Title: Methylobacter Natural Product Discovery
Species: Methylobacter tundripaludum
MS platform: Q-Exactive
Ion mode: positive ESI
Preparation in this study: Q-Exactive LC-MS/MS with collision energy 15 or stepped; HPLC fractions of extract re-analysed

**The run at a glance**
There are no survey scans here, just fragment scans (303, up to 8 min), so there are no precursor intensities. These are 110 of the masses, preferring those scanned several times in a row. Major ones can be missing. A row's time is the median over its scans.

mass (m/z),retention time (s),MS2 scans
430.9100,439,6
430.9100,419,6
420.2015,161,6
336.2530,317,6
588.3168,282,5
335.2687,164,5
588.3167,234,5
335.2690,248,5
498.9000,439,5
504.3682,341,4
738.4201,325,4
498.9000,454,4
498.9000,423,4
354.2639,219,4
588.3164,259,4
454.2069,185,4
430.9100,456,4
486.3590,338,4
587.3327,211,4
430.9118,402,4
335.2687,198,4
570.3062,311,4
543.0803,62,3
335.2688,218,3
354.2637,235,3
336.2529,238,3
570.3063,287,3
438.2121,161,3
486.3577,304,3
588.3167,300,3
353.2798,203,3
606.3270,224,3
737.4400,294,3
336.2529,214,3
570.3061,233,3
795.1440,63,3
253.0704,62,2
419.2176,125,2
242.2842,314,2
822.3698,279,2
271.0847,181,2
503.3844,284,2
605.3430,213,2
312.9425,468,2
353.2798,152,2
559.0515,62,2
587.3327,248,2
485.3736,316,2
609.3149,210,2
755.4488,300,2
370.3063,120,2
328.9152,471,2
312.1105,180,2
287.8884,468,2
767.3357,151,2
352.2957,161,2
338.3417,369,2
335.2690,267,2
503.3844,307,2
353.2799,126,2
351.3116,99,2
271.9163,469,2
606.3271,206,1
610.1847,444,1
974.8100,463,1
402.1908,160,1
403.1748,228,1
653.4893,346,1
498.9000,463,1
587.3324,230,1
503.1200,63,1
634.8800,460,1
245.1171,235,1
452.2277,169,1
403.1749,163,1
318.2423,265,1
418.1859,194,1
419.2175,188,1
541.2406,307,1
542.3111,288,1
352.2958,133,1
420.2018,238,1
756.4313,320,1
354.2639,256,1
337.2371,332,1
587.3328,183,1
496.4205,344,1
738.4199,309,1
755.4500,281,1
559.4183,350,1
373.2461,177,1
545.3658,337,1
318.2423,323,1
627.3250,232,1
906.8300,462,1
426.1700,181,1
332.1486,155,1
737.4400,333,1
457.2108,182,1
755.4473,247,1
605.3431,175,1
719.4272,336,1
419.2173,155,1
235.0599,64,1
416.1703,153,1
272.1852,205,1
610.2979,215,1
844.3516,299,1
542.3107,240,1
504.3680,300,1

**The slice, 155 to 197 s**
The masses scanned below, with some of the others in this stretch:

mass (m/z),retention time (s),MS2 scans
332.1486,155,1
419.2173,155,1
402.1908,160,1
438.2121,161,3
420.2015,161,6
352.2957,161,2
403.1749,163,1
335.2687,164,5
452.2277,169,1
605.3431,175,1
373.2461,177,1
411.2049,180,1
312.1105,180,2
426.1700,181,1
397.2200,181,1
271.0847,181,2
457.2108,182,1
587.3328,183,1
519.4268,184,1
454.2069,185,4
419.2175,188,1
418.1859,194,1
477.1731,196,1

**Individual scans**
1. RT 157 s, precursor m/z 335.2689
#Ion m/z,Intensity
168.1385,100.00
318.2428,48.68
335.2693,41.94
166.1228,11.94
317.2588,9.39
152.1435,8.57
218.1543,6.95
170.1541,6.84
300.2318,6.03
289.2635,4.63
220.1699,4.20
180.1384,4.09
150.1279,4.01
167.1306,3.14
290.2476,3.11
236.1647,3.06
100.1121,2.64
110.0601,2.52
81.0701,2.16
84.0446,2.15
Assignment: Ion formula C20H35N2O2+; adduct and structure open. (p = 1.00).
Peak assignments: 335.2693 C20H35N2O2+ precursor; 318.2428 C20H32NO2+; 317.2588 C20H33N2O+; 300.2318 C20H30NO+; 289.2635 C19H33N2+; 220.1699 C14H22NO+; 218.1543 C14H20NO+; 180.1384 C11H18NO+; 170.1541 C10H20NO+; 166.1228 C10H16NO+; 152.1435 C10H18N+; 150.1279 C10H16N+

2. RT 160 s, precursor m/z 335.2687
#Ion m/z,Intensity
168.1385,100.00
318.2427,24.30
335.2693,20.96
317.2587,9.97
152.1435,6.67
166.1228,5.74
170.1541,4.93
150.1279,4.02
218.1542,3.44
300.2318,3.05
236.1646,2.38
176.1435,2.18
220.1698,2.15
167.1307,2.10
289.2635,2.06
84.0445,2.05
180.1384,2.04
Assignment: Ion formula C20H35N2O2+; adduct and structure open. (p = 1.00).
Peak assignments: 335.2693 C20H35N2O2+ precursor; 318.2427 C20H32NO2+; 317.2587 C20H33N2O+; 170.1541 C10H20NO+; 166.1228 C10H16NO+; 152.1435 C10H18N+; 150.1279 C10H16N+

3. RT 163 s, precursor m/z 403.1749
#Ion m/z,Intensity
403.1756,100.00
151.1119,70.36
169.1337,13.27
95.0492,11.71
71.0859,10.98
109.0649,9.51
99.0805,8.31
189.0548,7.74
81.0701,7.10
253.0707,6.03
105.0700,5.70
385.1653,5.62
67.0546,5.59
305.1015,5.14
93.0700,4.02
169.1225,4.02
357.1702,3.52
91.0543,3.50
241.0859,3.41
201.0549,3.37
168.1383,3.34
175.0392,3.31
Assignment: Ion formula C22H27O7+; adduct and structure open. (p = 0.99).
Peak assignments: 403.1756 C22H27O7+ precursor; 385.1653 C22H25O6+; 357.1702 C21H25O5+; 305.1015 C16H17O6+; 253.0707 C12H13O6+; 241.0859 C15H13O3+; 201.0549 C12H9O3+; 189.0548 C11H9O3+; 175.0392 C10H7O3+; 169.1225 C10H17O2+; 151.1119 C10H15O+; 109.0649 C7H9O+; 105.0700 C8H9+; 99.0805 C6H11O+; 95.0492 C6H7O+; 93.0700 C7H9+; 91.0543 C7H7+; 81.0701 C6H9+; 71.0859 C5H11+; 67.0546 C5H7+

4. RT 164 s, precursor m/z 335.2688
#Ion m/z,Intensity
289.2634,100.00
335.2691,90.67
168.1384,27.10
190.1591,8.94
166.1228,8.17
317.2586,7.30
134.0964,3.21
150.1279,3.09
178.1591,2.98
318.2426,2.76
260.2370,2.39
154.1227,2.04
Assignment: C20H35N2O2+; most likely C20H34N2O2 as [M+H]+. No structure assigned. (p = 0.81).
Peak assignments: 335.2691 C20H35N2O2+ precursor; 317.2586 C20H33N2O+; 289.2634 C19H33N2+; 190.1591 C13H20N+; 166.1228 C10H16NO+

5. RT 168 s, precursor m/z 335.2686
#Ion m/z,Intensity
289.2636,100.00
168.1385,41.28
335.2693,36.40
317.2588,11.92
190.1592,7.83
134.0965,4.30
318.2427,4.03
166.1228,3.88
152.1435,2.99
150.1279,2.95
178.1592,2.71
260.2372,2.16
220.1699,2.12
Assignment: C20H35N2O2+; most likely C20H34N2O2 as [M+H]+. No structure assigned. (p = 0.81).
Peak assignments: 335.2693 C20H35N2O2+ precursor; 318.2427 C20H32NO2+; 317.2588 C20H33N2O+; 289.2636 C19H33N2+; 190.1592 C13H20N+; 134.0965 C9H12N+

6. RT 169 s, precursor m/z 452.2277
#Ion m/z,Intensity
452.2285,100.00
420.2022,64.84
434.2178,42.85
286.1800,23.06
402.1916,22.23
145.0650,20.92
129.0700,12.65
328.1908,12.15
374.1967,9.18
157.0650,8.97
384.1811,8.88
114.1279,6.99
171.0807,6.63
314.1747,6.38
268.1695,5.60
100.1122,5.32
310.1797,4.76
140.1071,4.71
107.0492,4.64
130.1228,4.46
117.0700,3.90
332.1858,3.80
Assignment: Ion formula C23H34NO8+; adduct and structure open. (p = 0.96).
Peak assignments: 452.2285 C23H34NO8+ precursor; 434.2178 C23H32NO7+; 420.2022 C22H30NO7+; 402.1916 C22H28NO6+; 384.1811 C22H26NO5+; 374.1967 C21H28NO5+; 332.1858 C19H26NO4+; 328.1908 C20H26NO3+; 314.1747 C19H24NO3+; 310.1797 C20H24NO2+; 286.1800 C18H24NO2+; 268.1695 C18H22NO+; 171.0807 C12H11O+; 157.0650 C11H9O+; 145.0650 C10H9O+; 140.1071 C8H14NO+; 130.1228 C7H16NO+; 129.0700 C10H9+; 117.0700 C9H9+; 114.1279 C7H16N+; 107.0492 C7H7O+; 100.1122 C6H14N+

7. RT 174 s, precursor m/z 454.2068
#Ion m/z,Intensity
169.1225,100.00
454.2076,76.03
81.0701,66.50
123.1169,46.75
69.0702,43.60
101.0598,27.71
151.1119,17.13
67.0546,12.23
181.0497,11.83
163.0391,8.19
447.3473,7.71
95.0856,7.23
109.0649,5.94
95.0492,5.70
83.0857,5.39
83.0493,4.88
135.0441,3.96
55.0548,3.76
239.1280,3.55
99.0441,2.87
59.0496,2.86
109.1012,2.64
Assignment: C22H32NO9+; most likely C22H28O9 as [M+NH4]+. No structure assigned. (p = 0.91).
Peak assignments: 454.2076 C22H32NO9+ precursor; 181.0497 C9H9O4+; 169.1225 C10H17O2+; 163.0391 C9H7O3+; 151.1119 C10H15O+; 123.1169 C9H15+; 109.0649 C7H9O+; 101.0598 C5H9O2+; 95.0856 C7H11+; 95.0492 C6H7O+; 83.0857 C6H11+; 83.0493 C5H7O+; 81.0701 C6H9+; 69.0702 C5H9+; 67.0546 C5H7+

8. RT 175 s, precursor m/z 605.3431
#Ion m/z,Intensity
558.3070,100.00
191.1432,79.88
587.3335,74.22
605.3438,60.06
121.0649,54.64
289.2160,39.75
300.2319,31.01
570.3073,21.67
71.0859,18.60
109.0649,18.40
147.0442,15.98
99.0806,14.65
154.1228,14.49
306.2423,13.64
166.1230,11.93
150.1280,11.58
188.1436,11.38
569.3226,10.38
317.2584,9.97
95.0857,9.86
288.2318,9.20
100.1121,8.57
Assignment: Best ion formula, uncertain: C32H49N2O9+. (p = 0.58).
Peak assignments: 605.3438 C32H49N2O9+ precursor; 587.3335 C32H47N2O8+; 570.3073 C32H44NO8+; 569.3226 C32H45N2O7+; 558.3070 C31H44NO8+; 317.2584 C20H33N2O+; 306.2423 C19H32NO2+; 300.2319 C20H30NO+; 289.2160 C19H29O2+; 288.2318 C19H30NO+; 191.1432 C13H19O+; 188.1436 C13H18N+; 166.1230 C10H16NO+; 154.1228 C9H16NO+; 150.1280 C10H16N+; 147.0442 C9H7O2+; 121.0649 C8H9O+; 109.0649 C7H9O+; 100.1121 C6H14N+; 99.0806 C6H11O+; 95.0857 C7H11+; 71.0859 C5H11+

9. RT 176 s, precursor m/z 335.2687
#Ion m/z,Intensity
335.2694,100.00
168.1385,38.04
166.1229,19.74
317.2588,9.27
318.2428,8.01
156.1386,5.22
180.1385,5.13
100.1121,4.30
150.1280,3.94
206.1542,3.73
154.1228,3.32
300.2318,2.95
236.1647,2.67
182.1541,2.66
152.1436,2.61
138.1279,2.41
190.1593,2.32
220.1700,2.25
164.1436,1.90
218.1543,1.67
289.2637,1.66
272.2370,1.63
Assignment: Ion formula C20H35N2O2+; adduct and structure open. (p = 1.00).
Peak assignments: 335.2694 C20H35N2O2+ precursor; 318.2428 C20H32NO2+; 317.2588 C20H33N2O+; 300.2318 C20H30NO+; 289.2637 C19H33N2+; 272.2370 C19H30N+; 236.1647 C14H22NO2+; 220.1700 C14H22NO+; 218.1543 C14H20NO+; 206.1542 C13H20NO+; 190.1593 C13H20N+; 182.1541 C11H20NO+; 180.1385 C11H18NO+; 166.1229 C10H16NO+; 164.1436 C11H18N+; 156.1386 C9H18NO+; 154.1228 C9H16NO+; 152.1436 C10H18N+; 150.1280 C10H16N+; 138.1279 C9H16N+; 100.1121 C6H14N+

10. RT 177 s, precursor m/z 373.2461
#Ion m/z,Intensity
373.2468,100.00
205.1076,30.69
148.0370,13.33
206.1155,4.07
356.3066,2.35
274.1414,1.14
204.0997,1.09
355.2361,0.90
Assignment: Best ion formula, uncertain: C20H34N2NaO3+. (p = 0.73).
Peak assignments: 373.2468 C20H34N2NaO3+ precursor; 206.1155 C10H17NNaO2+; 148.0370 C6H7NNaO2+

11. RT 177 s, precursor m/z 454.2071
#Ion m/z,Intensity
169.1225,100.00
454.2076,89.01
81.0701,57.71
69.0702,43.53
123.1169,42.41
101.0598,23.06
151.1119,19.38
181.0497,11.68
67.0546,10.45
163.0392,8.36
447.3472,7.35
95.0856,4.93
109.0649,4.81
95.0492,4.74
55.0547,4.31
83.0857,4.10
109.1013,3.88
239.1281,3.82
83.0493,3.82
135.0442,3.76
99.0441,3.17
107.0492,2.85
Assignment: C22H32NO9+; most likely C22H28O9 as [M+NH4]+. No structure assigned. (p = 0.91).
Peak assignments: 454.2076 C22H32NO9+ precursor; 181.0497 C9H9O4+; 169.1225 C10H17O2+; 163.0392 C9H7O3+; 151.1119 C10H15O+; 123.1169 C9H15+; 109.0649 C7H9O+; 101.0598 C5H9O2+; 95.0856 C7H11+; 95.0492 C6H7O+; 83.0857 C6H11+; 81.0701 C6H9+; 69.0702 C5H9+; 67.0546 C5H7+; 55.0547 C4H7+

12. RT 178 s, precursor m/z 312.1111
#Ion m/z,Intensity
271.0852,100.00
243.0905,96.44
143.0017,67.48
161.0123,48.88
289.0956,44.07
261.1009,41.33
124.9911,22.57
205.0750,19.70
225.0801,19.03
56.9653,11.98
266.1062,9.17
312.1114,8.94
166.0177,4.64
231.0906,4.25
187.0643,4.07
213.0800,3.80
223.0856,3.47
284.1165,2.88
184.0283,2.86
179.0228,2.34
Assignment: Reads as metal adduct ion. (p = 0.71)

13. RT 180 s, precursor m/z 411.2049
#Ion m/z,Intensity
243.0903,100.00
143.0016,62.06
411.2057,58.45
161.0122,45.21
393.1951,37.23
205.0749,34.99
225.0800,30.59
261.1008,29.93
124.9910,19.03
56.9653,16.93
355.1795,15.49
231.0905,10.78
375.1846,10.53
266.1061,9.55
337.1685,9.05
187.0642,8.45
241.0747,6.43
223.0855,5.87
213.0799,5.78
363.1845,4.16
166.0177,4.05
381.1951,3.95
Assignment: Reads as metal adduct ion. (p = 0.65)

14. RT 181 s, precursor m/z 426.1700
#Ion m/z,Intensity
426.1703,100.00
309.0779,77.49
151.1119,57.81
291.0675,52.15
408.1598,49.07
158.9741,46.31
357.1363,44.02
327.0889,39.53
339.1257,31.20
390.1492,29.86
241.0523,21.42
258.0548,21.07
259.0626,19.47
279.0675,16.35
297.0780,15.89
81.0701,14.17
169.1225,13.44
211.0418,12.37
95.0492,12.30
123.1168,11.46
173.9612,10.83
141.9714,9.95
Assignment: Neutral losses: H2O to 408.1598, 2 H2O to 390.1492. Tentative formulas, best first: C27H24NO4+ 0.87. Under C27H24NO4+: assigned ions: 408.1598 C27H22NO3+, 390.1492 C27H20NO2+, 151.1119 C10H15O+, 123.1168 C9H15+, 95.0492 C6H7O+, 81.0701 C6H9+.

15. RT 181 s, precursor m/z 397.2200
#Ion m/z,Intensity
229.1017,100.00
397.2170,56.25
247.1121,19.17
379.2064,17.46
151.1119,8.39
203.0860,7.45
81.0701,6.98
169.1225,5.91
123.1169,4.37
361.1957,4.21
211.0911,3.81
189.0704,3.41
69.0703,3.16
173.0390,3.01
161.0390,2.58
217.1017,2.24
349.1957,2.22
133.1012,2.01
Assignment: Small ions: 169.1225 C10H17O2+, 151.1119 C10H15O+, 81.0701 C6H9+.

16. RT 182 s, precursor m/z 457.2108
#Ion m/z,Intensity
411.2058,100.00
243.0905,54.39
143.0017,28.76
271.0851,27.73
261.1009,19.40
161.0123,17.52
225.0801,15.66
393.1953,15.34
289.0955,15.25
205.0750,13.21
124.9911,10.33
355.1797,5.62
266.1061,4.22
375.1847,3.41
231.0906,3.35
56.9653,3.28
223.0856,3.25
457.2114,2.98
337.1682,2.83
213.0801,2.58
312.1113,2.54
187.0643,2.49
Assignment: Neutral losses: CH2O2 to 411.2058, CH2O2 + H2O to 393.1953. Tentative formulas, best first: C20H33N4O6S+ 0.23.

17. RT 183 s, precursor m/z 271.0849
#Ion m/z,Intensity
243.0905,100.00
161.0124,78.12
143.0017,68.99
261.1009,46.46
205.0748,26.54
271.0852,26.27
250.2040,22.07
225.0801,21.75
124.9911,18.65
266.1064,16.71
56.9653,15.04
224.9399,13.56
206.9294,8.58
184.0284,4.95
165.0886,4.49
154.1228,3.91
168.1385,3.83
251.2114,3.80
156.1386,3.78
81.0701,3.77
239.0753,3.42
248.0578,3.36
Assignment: Reads as metal adduct ion. (p = 0.70)

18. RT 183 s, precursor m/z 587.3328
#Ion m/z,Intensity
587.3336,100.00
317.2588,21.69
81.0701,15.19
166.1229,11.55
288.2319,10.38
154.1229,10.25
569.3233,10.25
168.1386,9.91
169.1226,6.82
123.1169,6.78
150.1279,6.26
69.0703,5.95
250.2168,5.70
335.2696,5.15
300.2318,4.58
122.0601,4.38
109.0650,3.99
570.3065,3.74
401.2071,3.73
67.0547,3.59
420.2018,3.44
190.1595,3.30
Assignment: Best ion formula, uncertain: C32H47N2O8+. (p = 0.84).
Peak assignments: 587.3336 C32H47N2O8+ precursor; 570.3065 C32H44NO8+; 569.3233 C32H45N2O7+; 420.2018 C22H30NO7+; 401.2071 C22H29N2O5+; 335.2696 C20H35N2O2+; 317.2588 C20H33N2O+; 300.2318 C20H30NO+; 288.2319 C19H30NO+; 250.2168 C16H28NO+; 190.1595 C13H20N+; 169.1226 C10H17O2+; 166.1229 C10H16NO+; 154.1229 C9H16NO+; 150.1279 C10H16N+; 123.1169 C9H15+; 122.0601 C7H8NO+; 109.0650 C7H9O+; 81.0701 C6H9+; 69.0703 C5H9+; 67.0547 C5H7+

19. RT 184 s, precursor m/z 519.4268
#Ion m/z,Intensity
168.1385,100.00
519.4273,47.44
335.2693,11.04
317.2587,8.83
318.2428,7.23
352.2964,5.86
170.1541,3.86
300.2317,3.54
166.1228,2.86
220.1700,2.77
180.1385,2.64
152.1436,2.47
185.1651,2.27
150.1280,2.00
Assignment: Ion formula C30H55N4O3+; adduct and structure open. (p = 0.90).
Peak assignments: 519.4273 C30H55N4O3+ precursor; 352.2964 C20H38N3O2+; 335.2693 C20H35N2O2+; 318.2428 C20H32NO2+; 317.2587 C20H33N2O+

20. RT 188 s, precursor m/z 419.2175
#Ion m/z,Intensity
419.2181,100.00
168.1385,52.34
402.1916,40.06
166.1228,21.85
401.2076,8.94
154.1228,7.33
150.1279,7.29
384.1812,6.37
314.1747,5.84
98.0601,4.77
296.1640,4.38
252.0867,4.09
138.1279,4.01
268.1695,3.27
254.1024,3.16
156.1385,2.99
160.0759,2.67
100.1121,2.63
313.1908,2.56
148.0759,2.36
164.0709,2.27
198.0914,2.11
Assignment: Ion formula C22H31N2O6+; adduct and structure open. (p = 0.95).
Peak assignments: 419.2181 C22H31N2O6+ precursor; 402.1916 C22H28NO6+; 401.2076 C22H29N2O5+; 384.1812 C22H26NO5+; 314.1747 C19H24NO3+; 313.1908 C19H25N2O2+; 296.1640 C19H22NO2+; 268.1695 C18H22NO+; 254.1024 C12H16NO5+; 252.0867 C12H14NO5+; 198.0914 C13H12NO+; 166.1228 C10H16NO+; 164.0709 C9H10NO2+; 160.0759 C10H10NO+; 156.1385 C9H18NO+; 154.1228 C9H16NO+; 150.1279 C10H16N+; 148.0759 C9H10NO+; 138.1279 C9H16N+; 100.1121 C6H14N+; 98.0601 C5H8NO+

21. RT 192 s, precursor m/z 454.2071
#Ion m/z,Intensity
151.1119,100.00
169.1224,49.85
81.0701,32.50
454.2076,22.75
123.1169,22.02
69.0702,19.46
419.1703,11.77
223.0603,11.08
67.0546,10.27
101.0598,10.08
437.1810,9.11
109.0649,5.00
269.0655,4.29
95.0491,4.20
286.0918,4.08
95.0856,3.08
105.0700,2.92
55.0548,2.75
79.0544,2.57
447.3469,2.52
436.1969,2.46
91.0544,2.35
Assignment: C22H32NO9+; most likely C22H28O9 as [M+NH4]+. No structure assigned. (p = 0.89).
Peak assignments: 454.2076 C22H32NO9+ precursor; 437.1810 C22H29O9+; 419.1703 C22H27O8+; 286.0918 C12H16NO7+; 269.0655 C12H13O7+; 223.0603 C11H11O5+; 169.1224 C10H17O2+; 151.1119 C10H15O+; 123.1169 C9H15+; 109.0649 C7H9O+; 101.0598 C5H9O2+; 95.0491 C6H7O+; 81.0701 C6H9+; 69.0702 C5H9+; 67.0546 C5H7+

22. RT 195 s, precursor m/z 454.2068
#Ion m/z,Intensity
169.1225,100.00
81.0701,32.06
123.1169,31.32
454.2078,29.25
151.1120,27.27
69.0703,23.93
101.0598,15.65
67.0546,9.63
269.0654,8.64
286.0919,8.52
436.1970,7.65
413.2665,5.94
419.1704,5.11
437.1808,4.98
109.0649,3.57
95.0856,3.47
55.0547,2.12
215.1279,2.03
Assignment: C22H32NO9+; most likely C22H28O9 as [M+NH4]+. No structure assigned. (p = 0.91).
Peak assignments: 454.2078 C22H32NO9+ precursor; 437.1808 C22H29O9+; 436.1970 C22H30NO8+; 419.1704 C22H27O8+; 286.0919 C12H16NO7+; 269.0654 C12H13O7+; 169.1225 C10H17O2+; 151.1120 C10H15O+; 123.1169 C9H15+; 101.0598 C5H9O2+; 81.0701 C6H9+; 69.0703 C5H9+; 67.0546 C5H7+

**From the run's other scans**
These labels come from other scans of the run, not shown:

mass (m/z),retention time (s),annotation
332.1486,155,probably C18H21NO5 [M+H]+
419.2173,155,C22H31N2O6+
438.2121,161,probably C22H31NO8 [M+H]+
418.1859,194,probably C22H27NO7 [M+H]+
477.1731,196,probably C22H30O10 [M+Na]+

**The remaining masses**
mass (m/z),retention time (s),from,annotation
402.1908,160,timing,probably [M+H-2H2O]+ of the molecule that gives 438.2121 (C22H31NO8)
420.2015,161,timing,probably [M+H-H2O]+ of the molecule that gives 438.2121 (C22H31NO8)
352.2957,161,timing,probably [M+NH4]+ of the molecule that gives 335.2687 (C20H34N2O2)
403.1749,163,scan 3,C22H27O7+
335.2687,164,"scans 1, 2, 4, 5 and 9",probably C20H34N2O2 [M+H]+
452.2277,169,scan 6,C23H34NO8+
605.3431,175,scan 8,tentatively C32H49N2O9+
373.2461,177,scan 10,tentatively C20H34N2NaO3+
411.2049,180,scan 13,probably a metal adduct ion
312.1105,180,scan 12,probably a metal adduct ion
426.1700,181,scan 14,no label
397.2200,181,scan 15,no label
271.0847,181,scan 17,probably a metal adduct ion
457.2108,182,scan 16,no label
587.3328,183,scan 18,tentatively C32H47N2O8+
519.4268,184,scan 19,C30H55N4O3+
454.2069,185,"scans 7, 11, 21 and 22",probably C22H28O9 [M+NH4]+
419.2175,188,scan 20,C22H31N2O6+

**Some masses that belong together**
- At 161 s, 3 masses probably come from one molecule, C22H31NO8: 438.2121 [M+H]+, 420.2015 [M+H-H2O]+ and 402.1908 [M+H-2H2O]+.
- At 164 s, 2 masses probably come from one molecule, C20H34N2O2: 335.2687 [M+H]+ and 352.2957 [M+NH4]+.